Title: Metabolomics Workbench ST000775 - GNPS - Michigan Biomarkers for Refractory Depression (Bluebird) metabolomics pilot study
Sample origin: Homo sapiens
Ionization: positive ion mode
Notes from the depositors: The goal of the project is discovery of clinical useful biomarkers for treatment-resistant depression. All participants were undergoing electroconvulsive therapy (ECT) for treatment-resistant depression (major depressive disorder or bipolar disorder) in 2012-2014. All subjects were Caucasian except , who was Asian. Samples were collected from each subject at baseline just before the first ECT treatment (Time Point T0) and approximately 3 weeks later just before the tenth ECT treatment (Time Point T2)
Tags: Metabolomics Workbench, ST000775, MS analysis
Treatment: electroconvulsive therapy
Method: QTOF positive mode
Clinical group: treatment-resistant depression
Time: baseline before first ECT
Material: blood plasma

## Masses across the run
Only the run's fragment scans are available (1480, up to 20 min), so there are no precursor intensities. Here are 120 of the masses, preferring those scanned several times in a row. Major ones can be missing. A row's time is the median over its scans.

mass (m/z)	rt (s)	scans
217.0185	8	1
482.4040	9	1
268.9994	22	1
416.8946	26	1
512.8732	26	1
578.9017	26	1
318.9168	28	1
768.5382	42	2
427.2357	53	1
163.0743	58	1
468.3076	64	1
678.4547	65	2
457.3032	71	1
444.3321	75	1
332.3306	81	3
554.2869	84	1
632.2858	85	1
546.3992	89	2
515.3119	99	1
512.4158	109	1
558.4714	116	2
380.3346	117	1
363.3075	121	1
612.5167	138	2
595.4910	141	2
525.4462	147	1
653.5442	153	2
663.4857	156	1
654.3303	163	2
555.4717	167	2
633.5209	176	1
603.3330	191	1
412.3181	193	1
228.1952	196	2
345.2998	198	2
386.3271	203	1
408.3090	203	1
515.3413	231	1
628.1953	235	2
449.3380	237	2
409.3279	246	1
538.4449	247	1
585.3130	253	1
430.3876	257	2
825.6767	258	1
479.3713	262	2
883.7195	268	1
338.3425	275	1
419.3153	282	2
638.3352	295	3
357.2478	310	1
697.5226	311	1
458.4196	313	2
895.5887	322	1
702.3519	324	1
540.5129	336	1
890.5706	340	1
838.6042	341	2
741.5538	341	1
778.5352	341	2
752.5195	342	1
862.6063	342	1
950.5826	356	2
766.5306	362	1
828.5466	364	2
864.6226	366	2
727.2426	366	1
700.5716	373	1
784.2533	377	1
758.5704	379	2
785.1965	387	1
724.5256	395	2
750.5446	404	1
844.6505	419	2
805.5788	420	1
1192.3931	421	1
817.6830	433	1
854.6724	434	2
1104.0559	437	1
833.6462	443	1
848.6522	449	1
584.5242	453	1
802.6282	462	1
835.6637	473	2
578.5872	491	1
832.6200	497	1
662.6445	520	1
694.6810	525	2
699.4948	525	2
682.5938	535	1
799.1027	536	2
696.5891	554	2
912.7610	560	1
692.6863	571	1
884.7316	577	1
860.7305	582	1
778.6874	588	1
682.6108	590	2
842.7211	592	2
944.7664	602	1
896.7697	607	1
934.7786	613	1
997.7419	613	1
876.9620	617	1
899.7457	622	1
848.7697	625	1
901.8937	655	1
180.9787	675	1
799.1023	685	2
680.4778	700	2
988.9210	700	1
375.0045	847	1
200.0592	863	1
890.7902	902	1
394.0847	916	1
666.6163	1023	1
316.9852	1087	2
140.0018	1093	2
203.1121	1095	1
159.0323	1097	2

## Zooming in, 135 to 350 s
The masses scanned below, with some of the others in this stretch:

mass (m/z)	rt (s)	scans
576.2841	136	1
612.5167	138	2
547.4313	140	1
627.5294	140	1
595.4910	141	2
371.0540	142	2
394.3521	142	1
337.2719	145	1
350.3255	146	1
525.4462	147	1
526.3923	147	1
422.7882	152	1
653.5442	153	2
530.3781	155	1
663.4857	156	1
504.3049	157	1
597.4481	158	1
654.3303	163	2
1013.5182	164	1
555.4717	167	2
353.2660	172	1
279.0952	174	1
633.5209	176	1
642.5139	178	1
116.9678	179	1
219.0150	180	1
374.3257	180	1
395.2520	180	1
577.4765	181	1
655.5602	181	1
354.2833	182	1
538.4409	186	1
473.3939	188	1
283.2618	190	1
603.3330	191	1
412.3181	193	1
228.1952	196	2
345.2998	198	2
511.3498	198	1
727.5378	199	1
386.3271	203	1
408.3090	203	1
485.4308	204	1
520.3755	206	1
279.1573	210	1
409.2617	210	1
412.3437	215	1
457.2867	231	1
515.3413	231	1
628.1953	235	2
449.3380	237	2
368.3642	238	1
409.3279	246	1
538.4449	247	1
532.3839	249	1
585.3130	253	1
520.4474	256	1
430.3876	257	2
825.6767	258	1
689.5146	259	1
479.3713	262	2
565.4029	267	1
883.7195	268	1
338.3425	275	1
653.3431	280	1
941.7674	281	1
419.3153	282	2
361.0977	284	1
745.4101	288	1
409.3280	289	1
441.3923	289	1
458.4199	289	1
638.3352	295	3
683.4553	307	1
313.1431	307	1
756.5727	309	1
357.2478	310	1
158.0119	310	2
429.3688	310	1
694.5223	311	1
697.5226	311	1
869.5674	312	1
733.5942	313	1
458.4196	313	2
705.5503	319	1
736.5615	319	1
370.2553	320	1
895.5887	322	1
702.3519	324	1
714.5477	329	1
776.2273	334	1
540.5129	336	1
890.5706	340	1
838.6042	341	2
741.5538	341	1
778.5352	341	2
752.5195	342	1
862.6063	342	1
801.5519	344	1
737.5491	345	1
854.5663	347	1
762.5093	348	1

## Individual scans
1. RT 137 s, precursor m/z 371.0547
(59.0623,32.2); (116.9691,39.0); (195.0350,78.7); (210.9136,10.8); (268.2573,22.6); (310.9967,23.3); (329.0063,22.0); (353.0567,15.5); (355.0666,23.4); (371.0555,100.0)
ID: Likely metal adduct ion. This scan alone may not settle the call. (p = 0.62)

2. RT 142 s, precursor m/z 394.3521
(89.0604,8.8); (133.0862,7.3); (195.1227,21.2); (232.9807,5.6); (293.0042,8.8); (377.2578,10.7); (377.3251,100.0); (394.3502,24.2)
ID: Best ion formula, uncertain: C21H48NO5+. This scan alone may not settle the call. (p = 0.68).
Ranked candidates for C21H44O5 [M+NH4]+: 2-[2-[2-(2-tridecoxyethoxy)ethoxy]ethoxy]ethanol, CCCCCCCCCCCCCOCCOCCOCCOCCO, p=0.13; other, p=0.87
Assigned peaks: m/z 195.1227 C8H19O5+; m/z 377.3251 C21H45O5+ loss of NH3; m/z 394.3502 C21H48NO5+ precursor

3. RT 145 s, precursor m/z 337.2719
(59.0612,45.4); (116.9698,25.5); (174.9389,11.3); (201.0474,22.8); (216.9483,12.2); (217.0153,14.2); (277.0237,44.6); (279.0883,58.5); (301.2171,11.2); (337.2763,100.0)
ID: By mass alone: 59.0612 C2H7N2+. Formula: undetermined. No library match.

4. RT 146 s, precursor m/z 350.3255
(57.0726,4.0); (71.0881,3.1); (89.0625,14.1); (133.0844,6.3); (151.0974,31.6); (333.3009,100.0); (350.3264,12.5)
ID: [M+NH4]+ of C19H40O4; a weak lead is 2-[2-(2-tridecoxyethoxy)ethoxy]ethanol, CCCCCCCCCCCCCOCCOCCOCCO or something close to it. (p = 0.51).
Ranked candidates for C19H40O4 [M+NH4]+: 2-[2-(2-tridecoxyethoxy)ethoxy]ethanol, CCCCCCCCCCCCCOCCOCCOCCO, p=0.35; 2-[2-[2-(11-methyldodecoxy)ethoxy]ethoxy]ethanol, CC(C)CCCCCCCCCCOCCOCCOCCO, p=0.05; other, p=0.60
Assigned peaks: m/z 151.0974 C6H15O4+; m/z 333.3009 C19H41O4+ loss of NH3; m/z 350.3264 C19H44NO4+ precursor

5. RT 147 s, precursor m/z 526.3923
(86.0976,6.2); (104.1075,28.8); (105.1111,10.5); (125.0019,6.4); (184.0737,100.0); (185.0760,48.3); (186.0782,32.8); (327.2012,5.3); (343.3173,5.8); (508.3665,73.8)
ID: By mass alone: 104.1075 C5H14NO+, 86.0976 C5H12N+. Commonly read as 104.1075 (choline), though other structures fit. Formula: undetermined. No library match.

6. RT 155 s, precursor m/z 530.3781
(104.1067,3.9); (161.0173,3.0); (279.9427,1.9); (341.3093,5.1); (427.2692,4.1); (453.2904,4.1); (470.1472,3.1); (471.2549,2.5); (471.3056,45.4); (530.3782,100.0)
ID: Precursor loses C3H9N to 471.3056. By mass alone: 104.1067 C5H14NO+. Formula: undetermined. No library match.

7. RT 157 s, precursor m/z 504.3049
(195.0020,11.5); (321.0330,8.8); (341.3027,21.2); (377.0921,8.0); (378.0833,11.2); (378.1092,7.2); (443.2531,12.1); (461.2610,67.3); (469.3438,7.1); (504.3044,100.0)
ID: A weak lead: LPE 18:0, C23H48NO7P, [M+Na]+. This scan alone may not settle the call. (p = 0.65).
Assigned peaks: m/z 195.0020 C3H9NaO6P+; m/z 443.2531 C21H41NaO6P+ loss of C2H7NO; m/z 461.2610 C21H43NaO7P+ loss of C2H5N; m/z 504.3044 C23H48NNaO7P+ precursor

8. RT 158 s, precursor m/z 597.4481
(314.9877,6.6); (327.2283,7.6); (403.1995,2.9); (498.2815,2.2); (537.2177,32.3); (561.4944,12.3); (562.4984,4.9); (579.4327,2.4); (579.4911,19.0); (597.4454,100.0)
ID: Best ion formula, uncertain: C36H62NaO5+. This ion alone may not settle the call.

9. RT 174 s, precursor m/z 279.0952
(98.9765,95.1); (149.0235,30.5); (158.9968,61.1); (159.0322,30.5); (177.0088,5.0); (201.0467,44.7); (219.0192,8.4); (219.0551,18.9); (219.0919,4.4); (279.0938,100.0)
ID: Ion formula C18H16OP+; adduct and structure open. Much of the strong signal is not assigned to this ion.

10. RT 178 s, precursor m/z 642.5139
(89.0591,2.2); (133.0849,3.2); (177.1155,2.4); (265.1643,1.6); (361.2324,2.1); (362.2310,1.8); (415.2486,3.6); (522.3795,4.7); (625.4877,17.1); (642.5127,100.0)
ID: Best ion formula, uncertain: C33H72NO10+. The call may need more than this one scan. (p = 0.58).
Ranked candidates for C33H68O10 [M+NH4]+: CCCCCCCCCCCCCCCOCCOCCOCCOCCOCCOCCOCCOCCOCCO, p=0.25; other, p=0.75
Assigned peaks: m/z 89.0591 C4H9O2+; m/z 133.0849 C6H13O3+; m/z 177.1155 C11H15NO+•; m/z 265.1643 C12H25O6+; m/z 625.4877 C33H69O10+ loss of NH3; m/z 642.5127 C33H72NO10+ precursor

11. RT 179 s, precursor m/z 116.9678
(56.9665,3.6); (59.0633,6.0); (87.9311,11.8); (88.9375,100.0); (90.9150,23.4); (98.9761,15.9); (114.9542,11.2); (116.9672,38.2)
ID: Likely inorganic or metal-containing ion. (p = 0.80)

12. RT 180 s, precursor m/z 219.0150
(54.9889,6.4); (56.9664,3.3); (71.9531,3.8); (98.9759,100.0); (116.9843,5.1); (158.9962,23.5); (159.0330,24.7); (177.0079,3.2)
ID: Likely metal adduct ion. (p = 0.66)

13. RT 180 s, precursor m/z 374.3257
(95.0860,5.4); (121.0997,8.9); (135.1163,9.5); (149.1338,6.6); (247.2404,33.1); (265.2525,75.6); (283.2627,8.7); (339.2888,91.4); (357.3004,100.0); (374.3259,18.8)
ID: Lipid MG 18:1 (C21H40O4, [M+NH4]+); chains and positions are not fixed. (p = 0.91).
Assigned peaks: m/z 95.0860 C7H11+; m/z 135.1163 C10H15+; m/z 149.1338 C11H17+; m/z 247.2404 C18H31+; m/z 265.2525 C18H33O+; m/z 283.2627 C18H35O2+ loss of C3H9NO2; m/z 339.2888 C21H39O3+ loss of H2O + NH3; m/z 357.3004 C21H41O4+ loss of NH3; m/z 374.3259 C21H44NO4+ precursor

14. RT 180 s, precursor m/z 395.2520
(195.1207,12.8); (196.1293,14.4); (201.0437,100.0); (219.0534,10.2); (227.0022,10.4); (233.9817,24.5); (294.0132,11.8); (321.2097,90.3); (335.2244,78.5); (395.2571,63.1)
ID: Appears at about the same time as scan 13, and the two masses fit one molecule, C21H40O4, as [M+NH4]+ there and [M+K]+ here. The ion is then C21H40KO4+.

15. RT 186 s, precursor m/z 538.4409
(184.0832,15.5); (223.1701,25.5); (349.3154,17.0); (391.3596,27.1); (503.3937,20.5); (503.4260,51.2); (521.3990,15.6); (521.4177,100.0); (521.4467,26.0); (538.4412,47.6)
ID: Precursor loses NH3 to 521.4177. Formula: undetermined. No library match.

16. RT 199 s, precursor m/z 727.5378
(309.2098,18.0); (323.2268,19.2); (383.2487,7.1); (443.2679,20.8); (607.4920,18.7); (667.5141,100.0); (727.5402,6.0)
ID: Tentative formulas, best first: C40H76N2O7P+ 0.13. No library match.

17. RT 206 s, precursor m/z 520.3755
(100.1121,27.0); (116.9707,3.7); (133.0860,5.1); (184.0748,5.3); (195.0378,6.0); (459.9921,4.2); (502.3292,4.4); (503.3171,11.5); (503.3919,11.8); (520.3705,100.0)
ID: By mass alone: 100.1121 C6H14N+. Formula: undetermined. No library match.

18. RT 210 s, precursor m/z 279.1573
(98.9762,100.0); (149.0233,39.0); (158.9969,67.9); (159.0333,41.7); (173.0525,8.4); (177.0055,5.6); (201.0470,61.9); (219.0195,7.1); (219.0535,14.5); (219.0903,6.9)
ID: Likely calcium adduct ion: CaC10H27N2O4+. (p = 0.73)

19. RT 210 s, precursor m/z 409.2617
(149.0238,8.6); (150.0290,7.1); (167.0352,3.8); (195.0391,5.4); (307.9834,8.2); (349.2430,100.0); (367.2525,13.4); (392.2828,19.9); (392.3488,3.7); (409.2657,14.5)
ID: Precursor loses C2H2O to 367.2525, C2H4O2 to 349.2430. Formula: undetermined. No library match.

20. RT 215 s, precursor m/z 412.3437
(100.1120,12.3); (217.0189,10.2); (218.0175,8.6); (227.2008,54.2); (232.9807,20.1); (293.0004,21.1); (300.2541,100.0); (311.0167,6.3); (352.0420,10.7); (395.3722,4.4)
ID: By mass alone: 100.1120 C6H14N+. Tentative formulas, best first: C24H46NO4+ 0.13. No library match.

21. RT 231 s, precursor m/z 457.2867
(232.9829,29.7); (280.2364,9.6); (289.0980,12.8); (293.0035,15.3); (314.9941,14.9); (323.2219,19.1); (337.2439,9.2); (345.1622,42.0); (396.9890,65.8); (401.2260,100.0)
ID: Precursor loses C4H8 to 401.2260. Formula: undetermined. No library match.

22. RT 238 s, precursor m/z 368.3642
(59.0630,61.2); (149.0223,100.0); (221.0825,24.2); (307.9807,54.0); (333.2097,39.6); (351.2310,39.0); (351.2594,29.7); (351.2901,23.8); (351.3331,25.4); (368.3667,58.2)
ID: Formula: undetermined. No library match.

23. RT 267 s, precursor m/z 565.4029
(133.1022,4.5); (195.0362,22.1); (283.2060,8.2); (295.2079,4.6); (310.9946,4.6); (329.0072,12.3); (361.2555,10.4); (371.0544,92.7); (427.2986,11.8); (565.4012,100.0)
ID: Best ion formula, uncertain: C40H53O2+. Much of the strong signal is not assigned to this ion.

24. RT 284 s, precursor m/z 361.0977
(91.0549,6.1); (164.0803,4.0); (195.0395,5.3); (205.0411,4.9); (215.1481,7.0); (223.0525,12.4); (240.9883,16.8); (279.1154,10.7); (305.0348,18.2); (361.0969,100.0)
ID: Precursor loses C4H8 to 305.0348. By mass alone: 91.0549 C7H7+. Commonly read as 91.0549 (benzyl or tropylium), though other structures fit. Formula: undetermined. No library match.

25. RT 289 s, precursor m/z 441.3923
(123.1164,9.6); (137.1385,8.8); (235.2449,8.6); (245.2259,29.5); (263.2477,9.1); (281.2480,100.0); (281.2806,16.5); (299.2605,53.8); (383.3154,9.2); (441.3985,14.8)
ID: Best ion formula, uncertain: C27H53O4+. (p = 0.80).
Ranked candidates for C27H52O4 [M+H]+: CC(C)CCCOC(C)(C)OCCCC(=O)CCCCCCCCCCC(=O)C(C)C, p=0.40; CCCCCCOC1(CC)C(C)(OC2CCCCC2)CCCC1(OCCC)OC(C)C, p=0.07; other, p=0.53
Assigned peaks: m/z 123.1164 C9H15+; m/z 281.2480 C18H33O2+; m/z 299.2605 C18H35O3+; m/z 383.3154 C23H43O4+ loss of C4H10; m/z 441.3985 C27H53O4+ precursor

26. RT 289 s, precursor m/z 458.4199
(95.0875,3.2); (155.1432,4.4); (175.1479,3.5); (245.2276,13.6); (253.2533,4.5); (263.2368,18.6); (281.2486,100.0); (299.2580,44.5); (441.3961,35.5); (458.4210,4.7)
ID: Best ion formula, uncertain: C27H56NO4+. Much of the strong signal is not assigned to this ion.

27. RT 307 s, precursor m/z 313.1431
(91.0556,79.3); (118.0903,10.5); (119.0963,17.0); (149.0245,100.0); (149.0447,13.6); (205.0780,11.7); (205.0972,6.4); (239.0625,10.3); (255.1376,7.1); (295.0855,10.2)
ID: Ion formula C19H21O4+; adduct and structure open. This scan alone may not settle the call.

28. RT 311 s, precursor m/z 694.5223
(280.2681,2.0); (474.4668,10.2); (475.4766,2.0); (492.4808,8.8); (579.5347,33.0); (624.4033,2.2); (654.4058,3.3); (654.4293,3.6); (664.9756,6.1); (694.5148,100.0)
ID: Tentative formulas, best first: C40H72NO8+ 0.20. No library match.

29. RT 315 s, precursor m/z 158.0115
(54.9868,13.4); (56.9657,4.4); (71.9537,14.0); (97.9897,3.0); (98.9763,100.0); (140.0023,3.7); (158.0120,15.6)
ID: Likely inorganic or metal-containing ion. (p = 0.80)

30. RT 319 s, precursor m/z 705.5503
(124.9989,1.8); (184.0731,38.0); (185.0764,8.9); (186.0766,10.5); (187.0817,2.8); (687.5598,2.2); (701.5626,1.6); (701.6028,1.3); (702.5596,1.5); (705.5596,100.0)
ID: A weak lead: SM 33:1;O3, C38H77N2O7P, [M+H]+. (p = 0.58).
Assigned peaks: m/z 184.0731 C5H15NO4P+; m/z 705.5596 C38H78N2O7P+ precursor

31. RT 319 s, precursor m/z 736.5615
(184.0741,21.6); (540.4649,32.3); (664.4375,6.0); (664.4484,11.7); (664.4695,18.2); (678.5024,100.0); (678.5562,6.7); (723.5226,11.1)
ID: Tentative formulas, best first: C43H79NO6P+ 0.31. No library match.

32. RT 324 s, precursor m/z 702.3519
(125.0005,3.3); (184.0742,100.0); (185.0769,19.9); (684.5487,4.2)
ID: Tentative formulas, best first: C41H47F3N3O4+ 0.84. Top candidate: [M+H]+ of C41H46F3N3O4. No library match.

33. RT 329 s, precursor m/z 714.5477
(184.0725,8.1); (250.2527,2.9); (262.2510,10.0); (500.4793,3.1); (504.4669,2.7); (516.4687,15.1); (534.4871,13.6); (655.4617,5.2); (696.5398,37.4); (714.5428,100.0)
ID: Precursor loses H2O to 696.5398, C6H12O6 to 534.4871. Tentative formulas, best first: C38H77NNaO9+ 0.28. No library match.

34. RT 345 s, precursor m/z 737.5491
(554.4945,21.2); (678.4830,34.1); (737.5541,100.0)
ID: Probably SM 35:2;O2, C40H79N2O6P, as [M+Na]+. (p = 0.80).
Assigned peaks: m/z 678.4830 C37H70NNaO6P+ loss of C3H9N; m/z 737.5541 C40H79N2NaO6P+ precursor

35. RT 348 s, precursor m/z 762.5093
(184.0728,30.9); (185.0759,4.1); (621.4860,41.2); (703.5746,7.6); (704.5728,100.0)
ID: Ion formula C43H73NO8P+; adduct and structure open.

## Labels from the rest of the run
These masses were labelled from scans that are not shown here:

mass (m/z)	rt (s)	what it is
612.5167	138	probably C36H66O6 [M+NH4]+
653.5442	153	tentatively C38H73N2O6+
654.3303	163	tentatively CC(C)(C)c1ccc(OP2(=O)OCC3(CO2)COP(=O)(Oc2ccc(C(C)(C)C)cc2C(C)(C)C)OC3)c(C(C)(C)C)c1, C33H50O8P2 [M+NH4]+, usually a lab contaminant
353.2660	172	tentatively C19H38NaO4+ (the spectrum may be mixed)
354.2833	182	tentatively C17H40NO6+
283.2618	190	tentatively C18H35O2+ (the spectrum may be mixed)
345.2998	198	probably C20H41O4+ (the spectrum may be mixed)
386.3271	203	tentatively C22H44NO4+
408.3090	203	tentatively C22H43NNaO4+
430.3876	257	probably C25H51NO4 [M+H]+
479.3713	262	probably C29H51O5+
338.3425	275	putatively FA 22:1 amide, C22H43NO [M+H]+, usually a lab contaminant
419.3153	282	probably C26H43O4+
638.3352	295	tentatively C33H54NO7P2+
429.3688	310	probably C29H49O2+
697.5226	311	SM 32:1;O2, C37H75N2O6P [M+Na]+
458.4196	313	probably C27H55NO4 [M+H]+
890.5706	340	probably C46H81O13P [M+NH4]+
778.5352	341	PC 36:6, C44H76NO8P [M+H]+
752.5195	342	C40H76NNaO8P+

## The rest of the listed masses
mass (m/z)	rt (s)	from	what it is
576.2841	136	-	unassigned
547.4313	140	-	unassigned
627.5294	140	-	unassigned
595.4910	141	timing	probably [M+H]+ of the molecule that gives 612.5167 (C36H66O6)
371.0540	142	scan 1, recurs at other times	probably a metal adduct ion (perhaps background, or a peak's tail)
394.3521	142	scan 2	tentatively C21H48NO5+, in a PEG-type series, so probably a contaminant
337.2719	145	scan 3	unassigned
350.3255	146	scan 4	tentatively 2-[2-(2-tridecoxyethoxy)ethoxy]ethanol or an isomer, C19H40O4 [M+NH4]+, usually a lab contaminant
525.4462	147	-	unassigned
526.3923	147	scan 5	unassigned
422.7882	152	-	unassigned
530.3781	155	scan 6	unassigned
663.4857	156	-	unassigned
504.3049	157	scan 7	tentatively LPE 18:0, C23H48NO7P [M+Na]+
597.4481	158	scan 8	tentatively C36H62NaO5+
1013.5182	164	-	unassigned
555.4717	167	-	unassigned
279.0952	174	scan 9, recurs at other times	probably C18H16OP+ (the spectrum may be mixed) (perhaps background, or a peak's tail)
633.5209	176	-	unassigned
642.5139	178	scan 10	tentatively C33H72NO10+
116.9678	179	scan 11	probably an inorganic or metal-containing ion
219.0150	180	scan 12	probably a metal adduct ion
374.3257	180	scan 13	MG 18:1, C21H40O4 [M+NH4]+
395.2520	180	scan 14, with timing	probably [M+K]+ of the molecule that gives 374.3257 (MG 18:1)
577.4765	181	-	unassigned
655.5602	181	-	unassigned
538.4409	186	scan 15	unassigned
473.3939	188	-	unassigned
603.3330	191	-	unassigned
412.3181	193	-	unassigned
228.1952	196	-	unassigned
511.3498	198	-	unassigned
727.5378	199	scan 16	unassigned
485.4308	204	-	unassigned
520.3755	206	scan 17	unassigned
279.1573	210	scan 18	probably a calcium adduct ion
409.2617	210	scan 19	unassigned
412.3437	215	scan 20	unassigned
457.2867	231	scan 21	unassigned
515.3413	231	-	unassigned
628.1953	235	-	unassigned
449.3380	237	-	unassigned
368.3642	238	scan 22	unassigned
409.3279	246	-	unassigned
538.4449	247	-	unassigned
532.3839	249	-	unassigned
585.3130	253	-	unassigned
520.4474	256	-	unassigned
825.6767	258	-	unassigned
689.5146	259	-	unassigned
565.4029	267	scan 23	tentatively C40H53O2+ (the spectrum may be mixed)
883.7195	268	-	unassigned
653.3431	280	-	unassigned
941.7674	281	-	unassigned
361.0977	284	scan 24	unassigned
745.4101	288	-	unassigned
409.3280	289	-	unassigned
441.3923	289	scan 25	tentatively C27H53O4+
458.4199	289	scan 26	tentatively C27H56NO4+ (the spectrum may be mixed)
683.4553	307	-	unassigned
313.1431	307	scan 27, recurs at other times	probably C19H21O4+ (perhaps background, or a peak's tail)
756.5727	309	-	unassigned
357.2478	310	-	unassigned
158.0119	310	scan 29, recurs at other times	probably an inorganic or metal-containing ion (perhaps background, or a peak's tail)
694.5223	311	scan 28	unassigned
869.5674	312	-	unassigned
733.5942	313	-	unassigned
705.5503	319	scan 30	tentatively SM 33:1;O3, C38H77N2O7P [M+H]+
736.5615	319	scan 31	unassigned
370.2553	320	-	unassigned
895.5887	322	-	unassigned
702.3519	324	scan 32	unassigned
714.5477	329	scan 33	unassigned
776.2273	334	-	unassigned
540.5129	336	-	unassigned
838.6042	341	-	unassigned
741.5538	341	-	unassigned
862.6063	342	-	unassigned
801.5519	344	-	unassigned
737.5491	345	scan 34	likely SM 35:2;O2, C40H79N2O6P [M+Na]+
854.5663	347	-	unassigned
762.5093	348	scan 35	probably C43H73NO8P+

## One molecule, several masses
- At 138 s, 2 masses probably come from one molecule, C36H66O6: 612.5167 [M+NH4]+ and 595.4910 [M+H]+.
- At 180 s, 2 masses probably come from one molecule, MG 18:1 (C21H40O4): 374.3257 [M+NH4]+ and 395.2520 [M+K]+.